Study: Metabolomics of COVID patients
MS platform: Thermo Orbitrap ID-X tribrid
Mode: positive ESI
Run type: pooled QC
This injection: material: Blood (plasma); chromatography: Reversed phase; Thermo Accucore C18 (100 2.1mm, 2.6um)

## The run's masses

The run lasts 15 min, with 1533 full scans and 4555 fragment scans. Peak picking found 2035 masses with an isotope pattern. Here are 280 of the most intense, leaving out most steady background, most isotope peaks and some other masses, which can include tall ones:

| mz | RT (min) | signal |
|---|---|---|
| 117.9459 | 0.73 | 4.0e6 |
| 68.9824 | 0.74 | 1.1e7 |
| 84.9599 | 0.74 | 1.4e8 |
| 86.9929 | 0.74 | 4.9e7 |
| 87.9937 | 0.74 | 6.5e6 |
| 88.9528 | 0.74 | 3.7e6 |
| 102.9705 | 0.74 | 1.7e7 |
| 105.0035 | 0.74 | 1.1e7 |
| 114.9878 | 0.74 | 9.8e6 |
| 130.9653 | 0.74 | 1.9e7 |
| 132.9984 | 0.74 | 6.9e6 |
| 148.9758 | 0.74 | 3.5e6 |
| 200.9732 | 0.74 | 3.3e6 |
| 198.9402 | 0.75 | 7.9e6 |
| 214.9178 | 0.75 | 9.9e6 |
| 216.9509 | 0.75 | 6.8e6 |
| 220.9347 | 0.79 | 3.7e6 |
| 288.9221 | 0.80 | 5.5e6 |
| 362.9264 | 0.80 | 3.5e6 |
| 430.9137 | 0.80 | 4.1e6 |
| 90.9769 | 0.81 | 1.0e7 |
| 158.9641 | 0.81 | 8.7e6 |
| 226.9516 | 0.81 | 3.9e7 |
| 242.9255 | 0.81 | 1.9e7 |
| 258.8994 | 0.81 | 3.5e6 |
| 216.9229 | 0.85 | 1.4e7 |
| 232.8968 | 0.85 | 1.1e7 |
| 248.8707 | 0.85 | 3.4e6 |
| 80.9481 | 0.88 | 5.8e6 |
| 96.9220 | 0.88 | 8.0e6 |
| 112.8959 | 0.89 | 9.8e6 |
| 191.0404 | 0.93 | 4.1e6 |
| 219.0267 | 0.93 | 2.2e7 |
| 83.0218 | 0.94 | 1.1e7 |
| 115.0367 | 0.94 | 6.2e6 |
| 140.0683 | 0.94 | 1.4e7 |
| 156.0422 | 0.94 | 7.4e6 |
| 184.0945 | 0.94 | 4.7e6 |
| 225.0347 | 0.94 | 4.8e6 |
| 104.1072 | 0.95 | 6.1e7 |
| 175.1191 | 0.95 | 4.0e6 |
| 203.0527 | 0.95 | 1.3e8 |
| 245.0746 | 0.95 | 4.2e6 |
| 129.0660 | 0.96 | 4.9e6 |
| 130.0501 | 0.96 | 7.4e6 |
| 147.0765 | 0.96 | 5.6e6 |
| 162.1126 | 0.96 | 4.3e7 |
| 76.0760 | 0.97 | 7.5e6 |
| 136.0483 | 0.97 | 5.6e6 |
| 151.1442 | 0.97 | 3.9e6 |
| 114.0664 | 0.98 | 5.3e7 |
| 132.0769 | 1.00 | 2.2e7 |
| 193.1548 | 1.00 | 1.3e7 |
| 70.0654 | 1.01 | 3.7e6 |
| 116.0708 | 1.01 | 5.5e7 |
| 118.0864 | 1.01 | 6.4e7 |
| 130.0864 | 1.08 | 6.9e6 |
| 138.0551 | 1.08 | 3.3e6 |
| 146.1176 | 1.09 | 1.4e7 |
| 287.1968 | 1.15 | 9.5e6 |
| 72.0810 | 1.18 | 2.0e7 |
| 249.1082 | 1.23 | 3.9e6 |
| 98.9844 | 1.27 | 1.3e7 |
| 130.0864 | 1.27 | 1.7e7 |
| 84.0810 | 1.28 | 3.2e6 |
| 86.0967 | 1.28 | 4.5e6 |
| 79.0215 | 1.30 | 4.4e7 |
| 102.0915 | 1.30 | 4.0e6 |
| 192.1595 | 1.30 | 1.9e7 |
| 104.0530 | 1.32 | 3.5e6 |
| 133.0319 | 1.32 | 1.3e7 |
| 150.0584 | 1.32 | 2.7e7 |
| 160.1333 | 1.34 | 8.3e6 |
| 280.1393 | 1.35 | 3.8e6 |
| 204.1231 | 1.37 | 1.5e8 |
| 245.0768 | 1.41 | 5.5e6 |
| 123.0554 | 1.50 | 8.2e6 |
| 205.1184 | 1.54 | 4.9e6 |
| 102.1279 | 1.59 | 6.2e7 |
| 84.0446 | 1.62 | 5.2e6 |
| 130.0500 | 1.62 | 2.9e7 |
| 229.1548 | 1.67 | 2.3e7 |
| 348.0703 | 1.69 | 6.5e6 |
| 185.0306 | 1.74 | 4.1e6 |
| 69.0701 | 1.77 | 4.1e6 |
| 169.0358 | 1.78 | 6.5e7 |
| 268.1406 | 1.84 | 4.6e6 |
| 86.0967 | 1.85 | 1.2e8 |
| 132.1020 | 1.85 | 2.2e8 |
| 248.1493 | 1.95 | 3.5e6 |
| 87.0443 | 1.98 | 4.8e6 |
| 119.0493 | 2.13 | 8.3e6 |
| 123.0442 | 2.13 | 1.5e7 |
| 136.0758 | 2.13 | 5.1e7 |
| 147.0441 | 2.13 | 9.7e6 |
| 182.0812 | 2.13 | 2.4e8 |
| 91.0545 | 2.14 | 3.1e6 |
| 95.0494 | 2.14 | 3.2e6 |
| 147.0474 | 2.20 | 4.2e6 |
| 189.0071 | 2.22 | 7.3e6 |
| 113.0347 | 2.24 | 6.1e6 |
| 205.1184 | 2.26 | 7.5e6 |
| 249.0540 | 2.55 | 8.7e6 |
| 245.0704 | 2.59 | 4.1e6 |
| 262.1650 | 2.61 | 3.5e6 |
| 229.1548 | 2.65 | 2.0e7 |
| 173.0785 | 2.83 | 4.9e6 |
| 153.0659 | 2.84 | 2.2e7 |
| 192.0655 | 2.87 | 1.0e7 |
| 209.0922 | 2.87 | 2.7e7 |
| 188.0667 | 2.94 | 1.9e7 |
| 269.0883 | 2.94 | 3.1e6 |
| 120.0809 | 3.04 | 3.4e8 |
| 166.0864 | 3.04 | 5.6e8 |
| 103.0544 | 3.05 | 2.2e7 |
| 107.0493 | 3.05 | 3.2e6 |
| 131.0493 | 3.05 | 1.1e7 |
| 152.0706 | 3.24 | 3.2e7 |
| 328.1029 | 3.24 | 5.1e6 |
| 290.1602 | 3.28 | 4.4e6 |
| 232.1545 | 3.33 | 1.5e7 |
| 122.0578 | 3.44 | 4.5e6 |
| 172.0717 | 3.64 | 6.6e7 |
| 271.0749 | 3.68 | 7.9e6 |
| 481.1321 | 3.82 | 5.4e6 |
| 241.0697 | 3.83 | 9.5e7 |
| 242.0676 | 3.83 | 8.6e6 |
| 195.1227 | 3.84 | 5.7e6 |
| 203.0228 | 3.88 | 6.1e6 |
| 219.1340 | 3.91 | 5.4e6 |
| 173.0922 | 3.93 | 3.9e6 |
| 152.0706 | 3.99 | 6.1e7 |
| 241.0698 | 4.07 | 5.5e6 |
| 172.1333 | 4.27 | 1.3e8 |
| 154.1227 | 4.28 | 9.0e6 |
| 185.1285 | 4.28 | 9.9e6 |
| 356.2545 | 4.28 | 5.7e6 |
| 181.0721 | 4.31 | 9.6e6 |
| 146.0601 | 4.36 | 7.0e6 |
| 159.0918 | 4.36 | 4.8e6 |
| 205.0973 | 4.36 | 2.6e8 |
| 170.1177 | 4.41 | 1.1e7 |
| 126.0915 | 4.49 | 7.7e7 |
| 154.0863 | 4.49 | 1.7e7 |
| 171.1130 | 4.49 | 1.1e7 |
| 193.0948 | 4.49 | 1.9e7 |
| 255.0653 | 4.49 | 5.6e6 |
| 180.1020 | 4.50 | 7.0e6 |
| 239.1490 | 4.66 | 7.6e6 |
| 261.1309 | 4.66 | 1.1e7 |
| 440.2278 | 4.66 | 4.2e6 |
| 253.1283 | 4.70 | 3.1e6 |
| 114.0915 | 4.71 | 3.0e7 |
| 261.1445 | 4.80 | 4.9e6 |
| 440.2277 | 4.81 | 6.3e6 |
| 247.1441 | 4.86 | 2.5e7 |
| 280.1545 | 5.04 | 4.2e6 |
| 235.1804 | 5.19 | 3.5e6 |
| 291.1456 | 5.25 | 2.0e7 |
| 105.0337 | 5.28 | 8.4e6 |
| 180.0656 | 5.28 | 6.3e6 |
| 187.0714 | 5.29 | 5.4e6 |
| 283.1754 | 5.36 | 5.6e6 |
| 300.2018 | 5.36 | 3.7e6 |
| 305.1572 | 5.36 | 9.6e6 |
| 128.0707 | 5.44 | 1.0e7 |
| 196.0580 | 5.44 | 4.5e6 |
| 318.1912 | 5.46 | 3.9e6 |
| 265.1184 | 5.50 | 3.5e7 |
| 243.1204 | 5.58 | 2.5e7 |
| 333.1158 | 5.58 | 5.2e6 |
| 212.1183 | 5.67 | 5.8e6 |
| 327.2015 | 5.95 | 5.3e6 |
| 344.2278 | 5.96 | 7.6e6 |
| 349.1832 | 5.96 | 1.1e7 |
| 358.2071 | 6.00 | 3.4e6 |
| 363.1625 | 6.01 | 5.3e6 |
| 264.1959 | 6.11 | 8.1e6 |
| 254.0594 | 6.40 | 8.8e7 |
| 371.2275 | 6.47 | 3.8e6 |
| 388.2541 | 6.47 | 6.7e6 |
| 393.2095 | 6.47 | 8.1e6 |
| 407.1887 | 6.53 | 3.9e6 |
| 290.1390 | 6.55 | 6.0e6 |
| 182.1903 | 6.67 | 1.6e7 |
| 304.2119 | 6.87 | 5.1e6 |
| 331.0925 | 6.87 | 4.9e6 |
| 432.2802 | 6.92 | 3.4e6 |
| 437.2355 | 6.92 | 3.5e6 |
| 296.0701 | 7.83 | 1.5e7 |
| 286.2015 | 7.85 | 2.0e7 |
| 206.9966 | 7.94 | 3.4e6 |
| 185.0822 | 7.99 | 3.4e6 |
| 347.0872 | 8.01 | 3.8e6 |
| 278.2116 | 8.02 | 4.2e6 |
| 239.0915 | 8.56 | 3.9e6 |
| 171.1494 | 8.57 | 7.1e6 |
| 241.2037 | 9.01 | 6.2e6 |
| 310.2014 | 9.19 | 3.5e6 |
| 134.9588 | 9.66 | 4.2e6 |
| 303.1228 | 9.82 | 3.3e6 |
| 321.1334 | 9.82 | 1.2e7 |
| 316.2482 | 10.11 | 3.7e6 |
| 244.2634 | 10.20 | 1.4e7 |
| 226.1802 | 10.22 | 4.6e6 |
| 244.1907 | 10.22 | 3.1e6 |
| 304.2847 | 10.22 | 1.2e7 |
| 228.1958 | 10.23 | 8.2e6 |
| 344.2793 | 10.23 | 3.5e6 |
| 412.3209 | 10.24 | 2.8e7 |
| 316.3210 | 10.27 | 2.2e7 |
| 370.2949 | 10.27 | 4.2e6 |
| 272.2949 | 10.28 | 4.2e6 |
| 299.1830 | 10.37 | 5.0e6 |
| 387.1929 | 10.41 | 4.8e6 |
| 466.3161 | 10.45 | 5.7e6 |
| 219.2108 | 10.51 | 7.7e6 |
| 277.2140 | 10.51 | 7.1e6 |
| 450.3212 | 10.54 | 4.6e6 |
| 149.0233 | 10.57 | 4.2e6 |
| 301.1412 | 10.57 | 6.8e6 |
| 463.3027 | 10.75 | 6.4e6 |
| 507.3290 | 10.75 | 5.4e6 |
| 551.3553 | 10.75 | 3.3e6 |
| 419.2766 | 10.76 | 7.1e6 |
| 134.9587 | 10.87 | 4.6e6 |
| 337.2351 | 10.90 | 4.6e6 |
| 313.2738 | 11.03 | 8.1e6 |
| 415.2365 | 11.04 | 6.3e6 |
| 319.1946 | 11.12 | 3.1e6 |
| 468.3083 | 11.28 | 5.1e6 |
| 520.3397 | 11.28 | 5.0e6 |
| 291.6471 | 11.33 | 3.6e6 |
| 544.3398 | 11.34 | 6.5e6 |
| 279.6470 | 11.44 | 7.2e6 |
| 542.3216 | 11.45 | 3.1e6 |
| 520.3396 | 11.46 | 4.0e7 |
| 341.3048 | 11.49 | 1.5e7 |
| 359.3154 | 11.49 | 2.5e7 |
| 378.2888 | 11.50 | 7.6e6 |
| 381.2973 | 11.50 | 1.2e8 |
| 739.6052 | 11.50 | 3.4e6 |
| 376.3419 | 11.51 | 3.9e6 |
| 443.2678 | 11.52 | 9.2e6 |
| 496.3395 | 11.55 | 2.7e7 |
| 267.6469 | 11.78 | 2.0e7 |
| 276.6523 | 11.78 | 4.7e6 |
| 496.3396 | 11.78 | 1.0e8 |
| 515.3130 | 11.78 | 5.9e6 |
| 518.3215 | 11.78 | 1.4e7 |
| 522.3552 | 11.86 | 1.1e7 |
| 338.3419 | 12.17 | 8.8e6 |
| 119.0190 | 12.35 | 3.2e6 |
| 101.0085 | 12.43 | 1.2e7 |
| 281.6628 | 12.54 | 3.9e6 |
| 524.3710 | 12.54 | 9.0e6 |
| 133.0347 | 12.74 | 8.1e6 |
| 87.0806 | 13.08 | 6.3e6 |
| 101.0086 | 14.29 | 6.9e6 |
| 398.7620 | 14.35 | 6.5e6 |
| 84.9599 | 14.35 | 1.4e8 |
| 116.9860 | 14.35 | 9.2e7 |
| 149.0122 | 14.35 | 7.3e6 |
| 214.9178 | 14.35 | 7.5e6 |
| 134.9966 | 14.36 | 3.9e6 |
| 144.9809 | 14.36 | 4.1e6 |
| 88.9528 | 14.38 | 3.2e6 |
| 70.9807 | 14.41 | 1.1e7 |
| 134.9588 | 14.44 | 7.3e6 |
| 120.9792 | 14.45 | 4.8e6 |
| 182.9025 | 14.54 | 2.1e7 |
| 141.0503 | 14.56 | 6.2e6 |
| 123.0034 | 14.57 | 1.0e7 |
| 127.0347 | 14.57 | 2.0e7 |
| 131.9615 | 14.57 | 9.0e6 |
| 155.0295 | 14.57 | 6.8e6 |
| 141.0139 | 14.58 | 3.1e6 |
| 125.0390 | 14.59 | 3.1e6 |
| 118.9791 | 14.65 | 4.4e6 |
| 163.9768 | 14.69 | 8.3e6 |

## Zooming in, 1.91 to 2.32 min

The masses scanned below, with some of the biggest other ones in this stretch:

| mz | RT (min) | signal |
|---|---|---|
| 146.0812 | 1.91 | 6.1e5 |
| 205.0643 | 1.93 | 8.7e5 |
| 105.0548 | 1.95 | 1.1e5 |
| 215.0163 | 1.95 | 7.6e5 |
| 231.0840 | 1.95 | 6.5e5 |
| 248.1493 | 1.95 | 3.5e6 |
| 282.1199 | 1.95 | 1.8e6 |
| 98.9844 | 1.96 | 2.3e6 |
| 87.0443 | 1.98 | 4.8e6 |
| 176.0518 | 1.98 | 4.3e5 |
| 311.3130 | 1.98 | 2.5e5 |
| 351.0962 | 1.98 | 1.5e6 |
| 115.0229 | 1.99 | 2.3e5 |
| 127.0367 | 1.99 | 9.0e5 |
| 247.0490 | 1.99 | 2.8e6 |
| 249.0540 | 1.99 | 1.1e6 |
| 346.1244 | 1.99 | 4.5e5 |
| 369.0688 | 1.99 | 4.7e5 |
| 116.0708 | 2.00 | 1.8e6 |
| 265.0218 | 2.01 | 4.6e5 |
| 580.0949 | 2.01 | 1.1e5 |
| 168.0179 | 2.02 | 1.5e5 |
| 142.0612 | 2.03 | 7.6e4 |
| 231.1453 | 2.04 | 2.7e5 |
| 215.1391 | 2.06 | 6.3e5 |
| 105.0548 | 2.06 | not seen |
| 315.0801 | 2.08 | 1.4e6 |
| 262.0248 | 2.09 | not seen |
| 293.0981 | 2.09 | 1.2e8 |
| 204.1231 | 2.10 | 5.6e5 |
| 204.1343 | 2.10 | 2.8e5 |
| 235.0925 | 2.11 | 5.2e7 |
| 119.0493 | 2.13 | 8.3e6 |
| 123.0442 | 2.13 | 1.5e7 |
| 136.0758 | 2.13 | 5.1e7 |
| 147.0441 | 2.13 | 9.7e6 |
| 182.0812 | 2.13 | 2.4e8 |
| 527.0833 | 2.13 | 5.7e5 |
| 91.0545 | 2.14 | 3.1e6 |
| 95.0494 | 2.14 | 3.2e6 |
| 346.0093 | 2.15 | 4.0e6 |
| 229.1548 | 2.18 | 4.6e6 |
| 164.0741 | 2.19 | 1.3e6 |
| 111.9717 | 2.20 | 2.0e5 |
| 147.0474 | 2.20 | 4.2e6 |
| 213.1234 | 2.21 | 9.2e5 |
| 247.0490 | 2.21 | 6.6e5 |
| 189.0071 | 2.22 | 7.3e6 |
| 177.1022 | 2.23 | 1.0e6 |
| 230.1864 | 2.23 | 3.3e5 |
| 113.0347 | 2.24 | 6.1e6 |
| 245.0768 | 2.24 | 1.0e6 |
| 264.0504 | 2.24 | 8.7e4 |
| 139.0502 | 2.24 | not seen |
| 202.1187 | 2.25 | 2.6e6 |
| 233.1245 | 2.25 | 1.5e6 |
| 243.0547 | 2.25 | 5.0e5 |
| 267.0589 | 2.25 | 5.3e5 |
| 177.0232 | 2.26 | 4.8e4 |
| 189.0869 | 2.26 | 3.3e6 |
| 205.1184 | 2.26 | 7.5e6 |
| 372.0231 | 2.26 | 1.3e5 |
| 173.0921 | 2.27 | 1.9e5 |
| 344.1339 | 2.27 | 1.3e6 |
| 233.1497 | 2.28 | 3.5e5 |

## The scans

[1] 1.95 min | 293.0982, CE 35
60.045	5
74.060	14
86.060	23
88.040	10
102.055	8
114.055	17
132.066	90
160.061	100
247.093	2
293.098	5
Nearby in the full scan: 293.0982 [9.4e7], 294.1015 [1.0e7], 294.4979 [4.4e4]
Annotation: Level 2: EDTA | C10H16N2O8 | [M+H]+ | O=C(O)CN(CCN(CC(=O)O)CC(=O)O)CC(=O)O No standard was run, so an isomer is possible. (Organic acids and derivatives > Carboxylic acids and derivatives).
Assigned peaks: 60.045 C2H6NO+; 74.060 C3H8NO+; 86.060 C4H8NO+; 88.040 C3H6NO2+; 102.055 C4H8NO2+; 114.055 C5H8NO2+; 132.066 C5H10NO3+; 160.061 C6H10NO4+ from *CCN(CC(=O)O)CC(=O)O; 247.093 C9H15N2O6+; 293.098 C10H17N2O8+ precursor

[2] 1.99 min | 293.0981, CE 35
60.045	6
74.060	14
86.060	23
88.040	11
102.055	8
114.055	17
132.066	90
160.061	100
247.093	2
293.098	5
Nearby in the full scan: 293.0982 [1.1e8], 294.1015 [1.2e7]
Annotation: [M+H]+ of EDTA (C10H16N2O8); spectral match. O=C(O)CN(CCN(CC(=O)O)CC(=O)O)CC(=O)O. Class: Organic acids and derivatives / Carboxylic acids and derivatives.
Assigned peaks: 60.045 C2H6NO+; 74.060 C3H8NO+; 86.060 C4H8NO+; 88.040 C3H6NO2+; 102.055 C4H8NO2+; 114.055 C5H8NO2+; 132.066 C5H10NO3+; 160.061 C6H10NO4+ from *CCN(CC(=O)O)CC(=O)O; 247.093 C9H15N2O6+; 293.098 C10H17N2O8+ precursor

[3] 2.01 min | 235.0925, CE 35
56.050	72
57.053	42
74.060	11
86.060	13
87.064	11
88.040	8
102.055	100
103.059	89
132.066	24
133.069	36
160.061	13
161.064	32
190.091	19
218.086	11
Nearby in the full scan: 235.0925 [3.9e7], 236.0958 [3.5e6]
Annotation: [M+H]+ of C8H14N2O6; best candidate, uncertain: Ethylenediaminetriacetic acid, O=C(O)CNCCN(CC(=O)O)CC(=O)O.

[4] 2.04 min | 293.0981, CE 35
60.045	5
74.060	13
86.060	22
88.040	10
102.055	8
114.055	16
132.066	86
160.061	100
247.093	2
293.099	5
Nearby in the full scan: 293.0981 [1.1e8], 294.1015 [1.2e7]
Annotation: Level 2: EDTA | C10H16N2O8 | [M+H]+ | OC(=O)CN(CCN(CC(=O)O)CC(=O)O)CC(=O)O. Belongs to Organic acids and derivatives > Carboxylic acids and derivatives.
Assigned peaks: 60.045 C2H6NO+; 74.060 C3H8NO+; 86.060 C4H8NO+; 88.040 C3H6NO2+; 102.055 C4H8NO2+; 114.055 C5H8NO2+; 132.066 C5H10NO3+; 160.061 C6H10NO4+ from *CCN(CC(=O)O)CC(=O)O; 247.093 C9H15N2O6+; 293.099 C10H17N2O8+ precursor

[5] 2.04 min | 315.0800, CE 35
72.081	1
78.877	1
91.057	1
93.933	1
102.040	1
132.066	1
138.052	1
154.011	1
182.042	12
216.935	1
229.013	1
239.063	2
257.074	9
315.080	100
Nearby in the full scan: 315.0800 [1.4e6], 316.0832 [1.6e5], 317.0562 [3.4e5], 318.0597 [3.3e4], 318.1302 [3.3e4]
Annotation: Level 2: EDTA | C10H16N2O8 | [M+Na]+ | OC(=O)CN(CCN(CC(=O)O)CC(=O)O)CC(=O)O. Compound class: Organic acids and derivatives / Carboxylic acids and derivatives.
Assigned peaks: 72.081 C4H10N+; 138.052 C5H9NNaO2+; 154.011 C4H5NNaO4+; 182.042 C6H9NNaO4+; 239.063 C8H12N2NaO5+; 257.074 C8H14N2NaO6+; 315.080 C10H16N2NaO8+ precursor

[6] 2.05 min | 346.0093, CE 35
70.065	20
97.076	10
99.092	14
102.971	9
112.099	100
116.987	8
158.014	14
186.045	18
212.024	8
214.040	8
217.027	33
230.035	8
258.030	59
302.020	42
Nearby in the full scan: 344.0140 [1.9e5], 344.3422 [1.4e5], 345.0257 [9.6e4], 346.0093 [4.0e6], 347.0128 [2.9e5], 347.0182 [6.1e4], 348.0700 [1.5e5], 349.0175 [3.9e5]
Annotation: Mass differences fit CO2 to 302.020. Fragments with one fitting formula: 99.092 C5H11N2+, 97.076 C5H9N2+, 70.065 C4H8N+. Possible markers: 70.065 (proline immonium).

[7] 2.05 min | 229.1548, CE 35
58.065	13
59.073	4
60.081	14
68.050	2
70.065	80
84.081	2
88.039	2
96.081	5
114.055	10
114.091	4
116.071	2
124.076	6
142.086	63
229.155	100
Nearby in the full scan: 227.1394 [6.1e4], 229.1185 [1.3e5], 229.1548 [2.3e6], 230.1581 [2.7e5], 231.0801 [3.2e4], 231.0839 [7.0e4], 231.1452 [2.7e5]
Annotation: [M]+ of C11H21N2O3; best candidate, uncertain: Tmap, CC(C(=O)N1CCCC1C(=O)[O-])[N+](C)(C)C. Class: Carboxylic acids and derivatives.
Assigned peaks: 58.065 C3H8N+; 60.081 C3H10N+; 70.065 C4H8N+; 96.081 C6H10N+; 114.055 C5H8NO2+; 114.091 C6H12NO+; 124.076 C7H10NO+; 142.086 C7H12NO2+; 229.155 C11H21N2O3+ precursor
Structure candidates for C11H20N2O3 [M]+, most likely first: Tmap, CC(C(=O)N1CCCC1C(=O)[O-])[N+](C)(C)C, p=0.69; other, p=0.31

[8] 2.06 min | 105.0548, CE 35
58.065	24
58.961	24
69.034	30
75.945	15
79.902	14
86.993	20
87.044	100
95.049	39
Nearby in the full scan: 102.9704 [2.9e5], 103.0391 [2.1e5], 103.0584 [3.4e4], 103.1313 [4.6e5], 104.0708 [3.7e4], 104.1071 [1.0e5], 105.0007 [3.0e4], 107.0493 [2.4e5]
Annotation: The ion is C4H9O3+. This ion alone may not settle the call.

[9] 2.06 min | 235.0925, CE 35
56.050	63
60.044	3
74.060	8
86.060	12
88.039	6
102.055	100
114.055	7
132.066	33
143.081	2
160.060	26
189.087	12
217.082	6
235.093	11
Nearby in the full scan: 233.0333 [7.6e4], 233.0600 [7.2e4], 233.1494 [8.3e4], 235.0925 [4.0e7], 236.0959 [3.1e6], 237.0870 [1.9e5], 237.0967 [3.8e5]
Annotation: Likely Ethylenediaminetriacetic acid, O=C(O)CNCCN(CC(=O)O)CC(=O)O (C8H14N2O6, [M+H]+). Class: Carboxylic acids and derivatives.
Assigned peaks: 56.050 C3H6N+; 74.060 C3H8NO+; 86.060 C4H8NO+; 88.039 C3H6NO2+; 102.055 C4H8NO2+ from *CCNCC(=O)O; 114.055 C5H8NO2+; 132.066 C5H10NO3+; 160.060 C6H10NO4+ from *CCN(CC(=O)O)CC(=O)O; 189.087 C7H13N2O4+; 217.082 C8H13N2O5+; 235.093 C8H15N2O6+ precursor
Structure candidates for C8H14N2O6 [M+H]+, most likely first: Ethylenediaminetriacetic acid, O=C(O)CNCCN(CC(=O)O)CC(=O)O, p=0.71; other, p=0.29

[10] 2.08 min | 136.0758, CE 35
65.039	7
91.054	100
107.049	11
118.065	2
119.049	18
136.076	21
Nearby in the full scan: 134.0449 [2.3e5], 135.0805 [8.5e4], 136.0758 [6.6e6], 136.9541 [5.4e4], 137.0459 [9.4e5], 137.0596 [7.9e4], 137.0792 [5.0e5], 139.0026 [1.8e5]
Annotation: The ion is C8H10NO+. Class: Phenols. Possibly formed in the source.
Assigned peaks: 65.039 C5H5+; 91.054 C7H7+; 107.049 C7H7O+; 119.049 C8H7O+; 136.076 C8H10NO+ precursor

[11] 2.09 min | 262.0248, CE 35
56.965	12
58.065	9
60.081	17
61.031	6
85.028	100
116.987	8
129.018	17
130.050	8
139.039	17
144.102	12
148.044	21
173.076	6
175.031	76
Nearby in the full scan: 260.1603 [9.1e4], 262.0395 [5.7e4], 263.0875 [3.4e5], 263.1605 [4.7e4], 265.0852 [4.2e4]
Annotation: Fragments with one fitting formula: 60.081 C3H10N+, 58.065 C3H8N+.

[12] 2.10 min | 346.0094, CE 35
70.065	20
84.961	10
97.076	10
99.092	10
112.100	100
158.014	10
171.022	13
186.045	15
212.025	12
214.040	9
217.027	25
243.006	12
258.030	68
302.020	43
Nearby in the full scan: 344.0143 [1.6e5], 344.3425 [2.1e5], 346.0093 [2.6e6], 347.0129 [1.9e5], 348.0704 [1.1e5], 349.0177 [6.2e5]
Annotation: Mass differences fit CO2 to 302.020. Fragments with one fitting formula: 99.092 C5H11N2+, 97.076 C5H9N2+, 70.065 C4H8N+. Possible markers: 70.065 (proline immonium).

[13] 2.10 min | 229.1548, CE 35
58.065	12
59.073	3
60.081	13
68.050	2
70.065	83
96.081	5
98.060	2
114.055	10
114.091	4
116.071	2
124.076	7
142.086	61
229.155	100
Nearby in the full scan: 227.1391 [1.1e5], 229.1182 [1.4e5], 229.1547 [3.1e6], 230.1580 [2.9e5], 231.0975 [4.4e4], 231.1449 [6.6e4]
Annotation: [M]+ of C11H21N2O3; best candidate, uncertain: Tmap, CC(C(=O)N1CCCC1C(=O)[O-])[N+](C)(C)C. Class: Carboxylic acids and derivatives.
Assigned peaks: 58.065 C3H8N+; 60.081 C3H10N+; 70.065 C4H8N+; 96.081 C6H10N+; 114.055 C5H8NO2+; 114.091 C6H12NO+; 124.076 C7H10NO+; 142.086 C7H12NO2+; 229.155 C11H21N2O3+ precursor
Structure candidates for C11H20N2O3 [M]+, most likely first: Tmap, CC(C(=O)N1CCCC1C(=O)[O-])[N+](C)(C)C, p=0.70; other, p=0.30

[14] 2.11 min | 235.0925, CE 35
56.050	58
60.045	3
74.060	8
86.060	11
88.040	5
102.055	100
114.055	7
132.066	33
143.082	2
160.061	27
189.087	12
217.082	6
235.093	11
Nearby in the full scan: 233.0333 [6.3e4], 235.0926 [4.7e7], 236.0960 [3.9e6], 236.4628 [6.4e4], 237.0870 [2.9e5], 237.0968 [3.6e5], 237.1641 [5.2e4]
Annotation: Likely Ethylenediaminetriacetic acid, O=C(O)CNCCN(CC(=O)O)CC(=O)O (C8H14N2O6, [M+H]+). Class: Carboxylic acids and derivatives.
Assigned peaks: 56.050 C3H6N+; 74.060 C3H8NO+; 86.060 C4H8NO+; 88.040 C3H6NO2+; 102.055 C4H8NO2+ from *CCNCC(=O)O; 114.055 C5H8NO2+; 132.066 C5H10NO3+; 160.061 C6H10NO4+ from *CCN(CC(=O)O)CC(=O)O; 189.087 C7H13N2O4+; 217.082 C8H13N2O5+; 235.093 C8H15N2O6+ precursor
Structure candidates for C8H14N2O6 [M+H]+, most likely first: Ethylenediaminetriacetic acid, O=C(O)CNCCN(CC(=O)O)CC(=O)O, p=0.71; other, p=0.29

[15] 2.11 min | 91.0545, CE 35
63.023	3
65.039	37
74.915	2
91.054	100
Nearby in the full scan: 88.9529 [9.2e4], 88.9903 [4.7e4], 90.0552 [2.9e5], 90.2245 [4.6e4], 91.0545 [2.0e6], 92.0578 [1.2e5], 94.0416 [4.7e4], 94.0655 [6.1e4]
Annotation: Comes out with scan 10, which has this ion among its fragments, so it may be a piece broken off in the ion source. Going by this scan only: The ion is C7H7+. Possibly formed in the source.
Assigned peaks: 63.023 C5H3+; 65.039 C5H5+; 91.054 C7H7+ precursor

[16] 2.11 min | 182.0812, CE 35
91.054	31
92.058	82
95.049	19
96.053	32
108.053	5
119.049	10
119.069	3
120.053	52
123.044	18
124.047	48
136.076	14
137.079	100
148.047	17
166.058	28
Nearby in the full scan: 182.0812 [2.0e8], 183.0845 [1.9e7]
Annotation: The ion is C9H12NO3+. Much of the strong signal is not assigned to this ion.

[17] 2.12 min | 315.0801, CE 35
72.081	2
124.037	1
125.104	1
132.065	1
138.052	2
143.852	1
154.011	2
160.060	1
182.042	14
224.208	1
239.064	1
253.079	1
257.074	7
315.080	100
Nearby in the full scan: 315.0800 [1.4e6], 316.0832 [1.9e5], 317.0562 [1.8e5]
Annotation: Tentative: EDTA (C10H16N2O8, [M+Na]+), O=C(O)CN(CCN(CC(=O)O)CC(=O)O)CC(=O)O, or a close isomer. Class: Organic acids and derivatives > Carboxylic acids and derivatives.
Assigned peaks: 72.081 C4H10N+; 138.052 C5H9NNaO2+; 154.011 C4H5NNaO4+; 182.042 C6H9NNaO4+; 239.064 C8H12N2NaO5+; 257.074 C8H14N2NaO6+; 315.080 C10H16N2NaO8+ precursor

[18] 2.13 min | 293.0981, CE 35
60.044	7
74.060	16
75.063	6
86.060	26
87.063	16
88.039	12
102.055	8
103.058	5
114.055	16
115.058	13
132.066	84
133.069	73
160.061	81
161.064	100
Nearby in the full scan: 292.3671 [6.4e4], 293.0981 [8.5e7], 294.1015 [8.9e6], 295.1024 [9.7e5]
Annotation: Likely EDTA, O=C(O)CN(CCN(CC(=O)O)CC(=O)O)CC(=O)O (C10H16N2O8, [M+H]+). Class: Carboxylic acids and derivatives.
Assigned peaks: 60.044 C2H6NO+; 74.060 C3H8NO+; 86.060 C4H8NO+; 88.039 C3H6NO2+; 102.055 C4H8NO2+; 114.055 C5H8NO2+; 132.066 C5H10NO3+; 160.061 C6H10NO4+ from *CCN(CC(=O)O)CC(=O)O
Structure candidates for C10H16N2O8 [M+H]+, most likely first: EDTA, O=C(O)CN(CCN(CC(=O)O)CC(=O)O)CC(=O)O, p=0.90; other, p=0.10

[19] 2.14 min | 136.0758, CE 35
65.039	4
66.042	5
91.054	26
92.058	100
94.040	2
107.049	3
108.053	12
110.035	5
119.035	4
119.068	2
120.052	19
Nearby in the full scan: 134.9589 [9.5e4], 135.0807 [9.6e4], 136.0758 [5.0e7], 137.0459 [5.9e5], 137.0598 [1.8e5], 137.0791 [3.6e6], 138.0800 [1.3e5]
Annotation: Appears at about the same time as scan 16, which has this ion among its fragments, so it may be a piece broken off in the ion source. Without that clue: The ion is C8H10NO+. Possibly formed in the source. Much of the strong signal is not assigned to this ion.

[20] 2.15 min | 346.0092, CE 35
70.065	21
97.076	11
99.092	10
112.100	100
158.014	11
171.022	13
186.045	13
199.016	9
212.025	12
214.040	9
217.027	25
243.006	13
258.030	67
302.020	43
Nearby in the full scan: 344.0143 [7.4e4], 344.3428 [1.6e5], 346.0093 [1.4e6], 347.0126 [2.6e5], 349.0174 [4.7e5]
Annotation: Mass differences fit CO2 to 302.020. Fragments with one fitting formula: 99.092 C5H11N2+, 97.076 C5H9N2+, 70.065 C4H8N+. Possible markers: 70.065 (proline immonium).

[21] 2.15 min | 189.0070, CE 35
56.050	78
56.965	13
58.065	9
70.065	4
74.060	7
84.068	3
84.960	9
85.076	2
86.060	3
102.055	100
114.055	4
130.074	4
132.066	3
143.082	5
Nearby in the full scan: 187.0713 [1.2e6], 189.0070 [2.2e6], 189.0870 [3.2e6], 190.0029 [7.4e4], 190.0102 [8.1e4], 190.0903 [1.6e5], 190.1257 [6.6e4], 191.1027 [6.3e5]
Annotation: Fragments with one fitting formula: 56.050 C3H6N+. The spectrum may be mixed.

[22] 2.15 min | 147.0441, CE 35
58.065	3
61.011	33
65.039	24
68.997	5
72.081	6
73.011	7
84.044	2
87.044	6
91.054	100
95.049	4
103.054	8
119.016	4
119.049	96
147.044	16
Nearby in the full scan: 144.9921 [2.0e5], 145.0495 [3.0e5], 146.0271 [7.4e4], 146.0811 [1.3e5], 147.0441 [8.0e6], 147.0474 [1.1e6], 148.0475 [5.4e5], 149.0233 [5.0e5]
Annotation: The ion is C9H7O2+.
Assigned peaks: 65.039 C5H5+; 68.997 C3HO2+; 91.054 C7H7+; 103.054 C8H7+; 119.049 C8H7O+; 147.044 C9H7O2+ precursor

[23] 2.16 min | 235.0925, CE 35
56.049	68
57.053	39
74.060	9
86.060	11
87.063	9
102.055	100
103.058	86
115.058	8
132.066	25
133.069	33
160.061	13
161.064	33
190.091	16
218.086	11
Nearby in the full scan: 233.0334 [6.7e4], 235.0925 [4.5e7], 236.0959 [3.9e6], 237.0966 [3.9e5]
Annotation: [M+H]+ of C8H14N2O6; best candidate, uncertain: Ethylenediaminetriacetic acid, O=C(O)CNCCN(CC(=O)O)CC(=O)O. Much of the strong signal is not assigned to this ion.

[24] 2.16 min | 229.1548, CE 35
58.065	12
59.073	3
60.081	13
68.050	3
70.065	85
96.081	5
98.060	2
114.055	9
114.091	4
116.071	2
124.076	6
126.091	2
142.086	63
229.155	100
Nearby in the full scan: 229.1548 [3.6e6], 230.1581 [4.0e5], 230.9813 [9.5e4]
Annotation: [M]+ of C11H21N2O3; best candidate, uncertain: Tmap, CC(C(=O)N1CCCC1C(=O)[O-])[N+](C)(C)C. Class: Carboxylic acids and derivatives.
Assigned peaks: 58.065 C3H8N+; 60.081 C3H10N+; 70.065 C4H8N+; 96.081 C6H10N+; 114.055 C5H8NO2+; 114.091 C6H12NO+; 124.076 C7H10NO+; 142.086 C7H12NO2+; 229.155 C11H21N2O3+ precursor
Structure candidates for C11H20N2O3 [M]+, most likely first: Tmap, CC(C(=O)N1CCCC1C(=O)[O-])[N+](C)(C)C, p=0.70; other, p=0.30

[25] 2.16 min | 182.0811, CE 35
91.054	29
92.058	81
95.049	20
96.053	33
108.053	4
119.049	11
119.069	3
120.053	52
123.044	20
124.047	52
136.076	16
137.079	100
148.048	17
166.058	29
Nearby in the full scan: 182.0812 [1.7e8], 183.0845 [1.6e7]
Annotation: The ion is C9H12NO3+. Much of the strong signal is not assigned to this ion.

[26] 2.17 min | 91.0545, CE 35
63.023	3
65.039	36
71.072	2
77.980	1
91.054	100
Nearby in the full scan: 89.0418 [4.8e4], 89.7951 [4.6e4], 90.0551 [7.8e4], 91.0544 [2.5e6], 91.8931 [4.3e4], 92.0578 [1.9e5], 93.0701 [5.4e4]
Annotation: Elutes with scan 10, which has this ion among its fragments, so it may be a piece broken off in the ion source. Without that clue: Best ion formula, uncertain: C7H7+.
Assigned peaks: 63.023 C5H3+; 65.039 C5H5+; 91.054 C7H7+ precursor

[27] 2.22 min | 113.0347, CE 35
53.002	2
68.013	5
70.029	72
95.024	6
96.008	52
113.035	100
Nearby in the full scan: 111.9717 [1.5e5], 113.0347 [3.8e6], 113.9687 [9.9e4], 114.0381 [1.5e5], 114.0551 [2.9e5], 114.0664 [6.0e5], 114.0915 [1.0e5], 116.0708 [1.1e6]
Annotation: Likely Uracil, O=c1cc[nH]c(=O)[nH]1 (C4H4N2O2, [M+H]+). Class: Diazines.
Assigned peaks: 68.013 C3H2NO+; 70.029 C3H4NO+; 95.024 C4H3N2O+; 96.008 C4H2NO2+; 113.035 C4H5N2O2+ precursor
Structure candidates for C4H4N2O2 [M+H]+, most likely first: Uracil, O=c1cc[nH]c(=O)[nH]1, p=0.78; other, p=0.22

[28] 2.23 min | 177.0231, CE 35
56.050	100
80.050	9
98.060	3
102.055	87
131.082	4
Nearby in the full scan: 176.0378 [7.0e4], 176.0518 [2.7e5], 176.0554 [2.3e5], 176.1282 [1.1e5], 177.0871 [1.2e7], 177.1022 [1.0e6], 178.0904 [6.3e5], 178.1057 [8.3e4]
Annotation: No confident match or formula. The spectrum may be mixed.

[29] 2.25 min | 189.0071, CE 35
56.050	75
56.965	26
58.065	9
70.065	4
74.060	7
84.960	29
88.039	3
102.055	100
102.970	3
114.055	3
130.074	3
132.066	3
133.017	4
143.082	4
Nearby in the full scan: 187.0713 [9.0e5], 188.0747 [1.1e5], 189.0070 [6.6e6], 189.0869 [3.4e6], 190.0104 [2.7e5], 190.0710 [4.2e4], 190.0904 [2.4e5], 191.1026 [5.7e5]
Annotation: Mass differences fit C5H8O4 to 56.965. Fragments with one fitting formula: 56.050 C3H6N+.

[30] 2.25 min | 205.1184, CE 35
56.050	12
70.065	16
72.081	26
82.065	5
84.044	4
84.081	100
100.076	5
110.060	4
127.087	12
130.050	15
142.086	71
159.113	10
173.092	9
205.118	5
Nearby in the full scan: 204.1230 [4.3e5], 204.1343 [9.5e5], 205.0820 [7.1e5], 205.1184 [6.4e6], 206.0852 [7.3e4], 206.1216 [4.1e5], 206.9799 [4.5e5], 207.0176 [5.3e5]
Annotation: [M+H]+ of C8H16N2O4; best candidate, uncertain: N6-(Methoxycarbonyl)-lysine, COC(=O)NCCCCC(N)C(=O)O. Class: Carboxylic acids and derivatives.
Assigned peaks: 56.050 C3H6N+; 70.065 C4H8N+; 72.081 C4H10N+; 82.065 C5H8N+; 84.044 C4H6NO+; 84.081 C5H10N+; 100.076 C5H10NO+; 127.087 C6H11N2O+; 130.050 C5H8NO3+; 142.086 C7H12NO2+; 159.113 C7H15N2O2+; 173.092 C7H13N2O3+; 205.118 C8H17N2O4+ precursor
Structure candidates for C8H16N2O4 [M+H]+, most likely first: N6-(Methoxycarbonyl)-lysine, COC(=O)NCCCCC(N)C(=O)O, p=0.60; other, p=0.40

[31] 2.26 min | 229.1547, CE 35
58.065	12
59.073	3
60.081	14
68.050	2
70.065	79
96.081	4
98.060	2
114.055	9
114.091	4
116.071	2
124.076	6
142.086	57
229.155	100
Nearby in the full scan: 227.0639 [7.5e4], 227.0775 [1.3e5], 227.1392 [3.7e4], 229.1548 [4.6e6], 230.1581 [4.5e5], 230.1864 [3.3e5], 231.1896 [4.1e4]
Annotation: [M]+ of C11H21N2O3; best candidate, uncertain: Tmap, CC(C(=O)N1CCCC1C(=O)[O-])[N+](C)(C)C. Class: Carboxylic acids and derivatives.
Assigned peaks: 58.065 C3H8N+; 60.081 C3H10N+; 70.065 C4H8N+; 96.081 C6H10N+; 114.055 C5H8NO2+; 114.091 C6H12NO+; 124.076 C7H10NO+; 142.086 C7H12NO2+; 229.155 C11H21N2O3+ precursor
Structure candidates for C11H20N2O3 [M]+, most likely first: Tmap, CC(C(=O)N1CCCC1C(=O)[O-])[N+](C)(C)C, p=0.70; other, p=0.30

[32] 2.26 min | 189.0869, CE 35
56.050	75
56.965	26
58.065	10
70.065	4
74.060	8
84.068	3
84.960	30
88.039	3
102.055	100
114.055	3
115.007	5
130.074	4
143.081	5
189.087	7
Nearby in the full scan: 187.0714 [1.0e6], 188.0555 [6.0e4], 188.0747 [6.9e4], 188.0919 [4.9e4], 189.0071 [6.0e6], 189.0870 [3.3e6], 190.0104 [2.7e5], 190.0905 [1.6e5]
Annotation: The ion is C7H13N2O4+. Class: Carboxylic acids and derivatives. Possibly formed in the source.
Assigned peaks: 56.050 C3H6N+; 58.065 C3H8N+; 70.065 C4H8N+; 74.060 C3H8NO+; 102.055 C4H8NO2+; 143.081 C6H11N2O2+; 189.087 C7H13N2O4+ precursor

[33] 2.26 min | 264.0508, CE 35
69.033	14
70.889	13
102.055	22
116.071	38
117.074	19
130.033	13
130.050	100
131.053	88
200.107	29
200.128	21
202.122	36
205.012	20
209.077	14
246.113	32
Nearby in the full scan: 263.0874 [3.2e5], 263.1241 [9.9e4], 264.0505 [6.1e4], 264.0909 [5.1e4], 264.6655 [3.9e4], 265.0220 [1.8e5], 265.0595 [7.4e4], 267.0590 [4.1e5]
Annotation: Fragments with one fitting formula: 69.033 C4H5O+. The spectrum may be mixed.

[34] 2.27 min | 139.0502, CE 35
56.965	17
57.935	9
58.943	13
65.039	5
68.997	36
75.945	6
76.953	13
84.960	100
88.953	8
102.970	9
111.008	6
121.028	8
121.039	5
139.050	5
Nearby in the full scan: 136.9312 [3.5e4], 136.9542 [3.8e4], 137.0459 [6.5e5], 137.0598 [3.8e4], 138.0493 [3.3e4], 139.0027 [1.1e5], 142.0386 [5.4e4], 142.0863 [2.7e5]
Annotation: Best ion formula, uncertain: C6H7N2O2+. This spectrum alone may not be enough to confirm it. Much of the strong signal is not assigned to this ion.

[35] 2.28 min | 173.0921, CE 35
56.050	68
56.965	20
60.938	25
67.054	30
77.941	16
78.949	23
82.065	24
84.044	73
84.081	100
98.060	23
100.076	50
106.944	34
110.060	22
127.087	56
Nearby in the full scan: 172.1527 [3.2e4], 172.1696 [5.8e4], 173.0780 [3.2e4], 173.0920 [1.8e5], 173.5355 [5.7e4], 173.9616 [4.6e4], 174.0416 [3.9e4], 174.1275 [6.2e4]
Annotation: The ion is C7H13N2O3+. Class: Carboxylic acids and derivatives.
Assigned peaks: 56.050 C3H6N+; 67.054 C5H7+; 82.065 C5H8N+; 84.044 C4H6NO+; 84.081 C5H10N+; 98.060 C5H8NO+; 100.076 C5H10NO+; 110.060 C6H8NO+; 127.087 C6H11N2O+

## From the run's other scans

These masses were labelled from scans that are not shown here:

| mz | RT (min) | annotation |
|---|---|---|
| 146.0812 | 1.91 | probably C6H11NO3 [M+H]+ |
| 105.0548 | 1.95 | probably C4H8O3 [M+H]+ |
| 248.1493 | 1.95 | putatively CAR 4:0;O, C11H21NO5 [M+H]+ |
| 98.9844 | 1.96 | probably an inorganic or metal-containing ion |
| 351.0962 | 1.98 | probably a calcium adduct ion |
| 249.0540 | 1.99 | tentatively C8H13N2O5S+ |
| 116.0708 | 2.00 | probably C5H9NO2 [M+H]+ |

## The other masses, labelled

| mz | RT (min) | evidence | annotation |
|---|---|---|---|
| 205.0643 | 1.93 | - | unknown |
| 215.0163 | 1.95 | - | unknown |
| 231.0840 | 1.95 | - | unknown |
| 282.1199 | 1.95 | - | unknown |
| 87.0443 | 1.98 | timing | probably [M+H-H2O]+ of the molecule that gives 105.0548 (C4H8O3) |
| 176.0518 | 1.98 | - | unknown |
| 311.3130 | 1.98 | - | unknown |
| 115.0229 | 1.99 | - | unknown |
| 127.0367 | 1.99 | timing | probably [M+Na]+ of the molecule that gives 105.0548 (C4H8O3) |
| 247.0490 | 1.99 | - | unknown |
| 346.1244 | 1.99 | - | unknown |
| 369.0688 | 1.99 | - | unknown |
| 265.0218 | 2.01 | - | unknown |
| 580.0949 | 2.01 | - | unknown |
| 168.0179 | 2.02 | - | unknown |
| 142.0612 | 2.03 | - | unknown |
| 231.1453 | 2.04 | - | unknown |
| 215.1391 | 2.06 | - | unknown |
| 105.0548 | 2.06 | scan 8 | probably C4H9O3+ (not in the survey scan, so doubtful) |
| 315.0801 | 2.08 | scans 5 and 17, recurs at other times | putatively EDTA, C10H16N2O8 [M+Na]+, usually a lab contaminant (perhaps background, or a peak's tail) |
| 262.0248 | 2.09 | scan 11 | unknown |
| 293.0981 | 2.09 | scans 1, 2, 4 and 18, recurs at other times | putatively EDTA, C10H16N2O8 [M+H]+, usually a lab contaminant (perhaps background, or a peak's tail) |
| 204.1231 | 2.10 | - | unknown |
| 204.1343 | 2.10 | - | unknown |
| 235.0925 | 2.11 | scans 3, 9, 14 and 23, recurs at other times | likely Ethylenediaminetriacetic acid, C8H14N2O6 [M+H]+ (perhaps background, or a peak's tail) |
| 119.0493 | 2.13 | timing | probably an in-source fragment of the molecule that gives 182.0812 (C9H12NO3+) |
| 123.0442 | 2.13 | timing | probably an in-source fragment of the molecule that gives 182.0812 (C9H12NO3+) |
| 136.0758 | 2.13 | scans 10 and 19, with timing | C8H10NO+, probably an in-source fragment of the molecule that gives 182.0812 (C9H12NO3+) |
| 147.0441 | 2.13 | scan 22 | C9H7O2+ |
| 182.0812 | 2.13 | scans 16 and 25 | probably C9H12NO3+ (the spectrum may be mixed) |
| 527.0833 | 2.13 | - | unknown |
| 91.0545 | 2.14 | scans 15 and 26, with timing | C7H7+, probably an in-source fragment of the molecule that gives 182.0812 (C9H12NO3+) |
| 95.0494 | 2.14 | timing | probably an in-source fragment of the molecule that gives 182.0812 (C9H12NO3+) |
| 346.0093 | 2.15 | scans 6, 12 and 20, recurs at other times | unknown (perhaps background, or a peak's tail) |
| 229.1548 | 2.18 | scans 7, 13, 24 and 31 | tentatively Tmap, C11H21N2O3 [M]+ |
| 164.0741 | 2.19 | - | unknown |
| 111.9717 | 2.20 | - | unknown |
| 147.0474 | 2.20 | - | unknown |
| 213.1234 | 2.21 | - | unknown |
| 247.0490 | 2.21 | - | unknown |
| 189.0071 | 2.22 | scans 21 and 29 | unknown |
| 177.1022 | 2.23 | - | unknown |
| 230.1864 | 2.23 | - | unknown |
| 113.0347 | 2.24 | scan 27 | likely Uracil, C4H4N2O2 [M+H]+ |
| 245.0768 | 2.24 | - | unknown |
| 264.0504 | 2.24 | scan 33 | unknown |
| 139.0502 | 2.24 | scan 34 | tentatively C6H7N2O2+ (the spectrum may be mixed) (not in the survey scan, so doubtful) |
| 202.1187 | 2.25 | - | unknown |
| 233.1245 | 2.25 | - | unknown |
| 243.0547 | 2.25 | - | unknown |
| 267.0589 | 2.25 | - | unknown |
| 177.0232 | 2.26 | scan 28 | unknown |
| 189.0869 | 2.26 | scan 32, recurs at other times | C7H13N2O4+ (perhaps background, or a peak's tail) |
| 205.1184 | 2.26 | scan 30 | tentatively N6-(Methoxycarbonyl)-lysine, C8H16N2O4 [M+H]+ |
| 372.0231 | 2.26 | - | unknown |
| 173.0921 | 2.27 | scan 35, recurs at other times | C7H13N2O3+ (perhaps background, or a peak's tail) |
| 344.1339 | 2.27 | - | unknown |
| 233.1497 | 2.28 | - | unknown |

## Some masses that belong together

- At 1.95 min, 3 masses probably come from one molecule, C4H8O3: 105.0548 [M+H]+, 127.0367 [M+Na]+ and 87.0443 [M+H-H2O]+.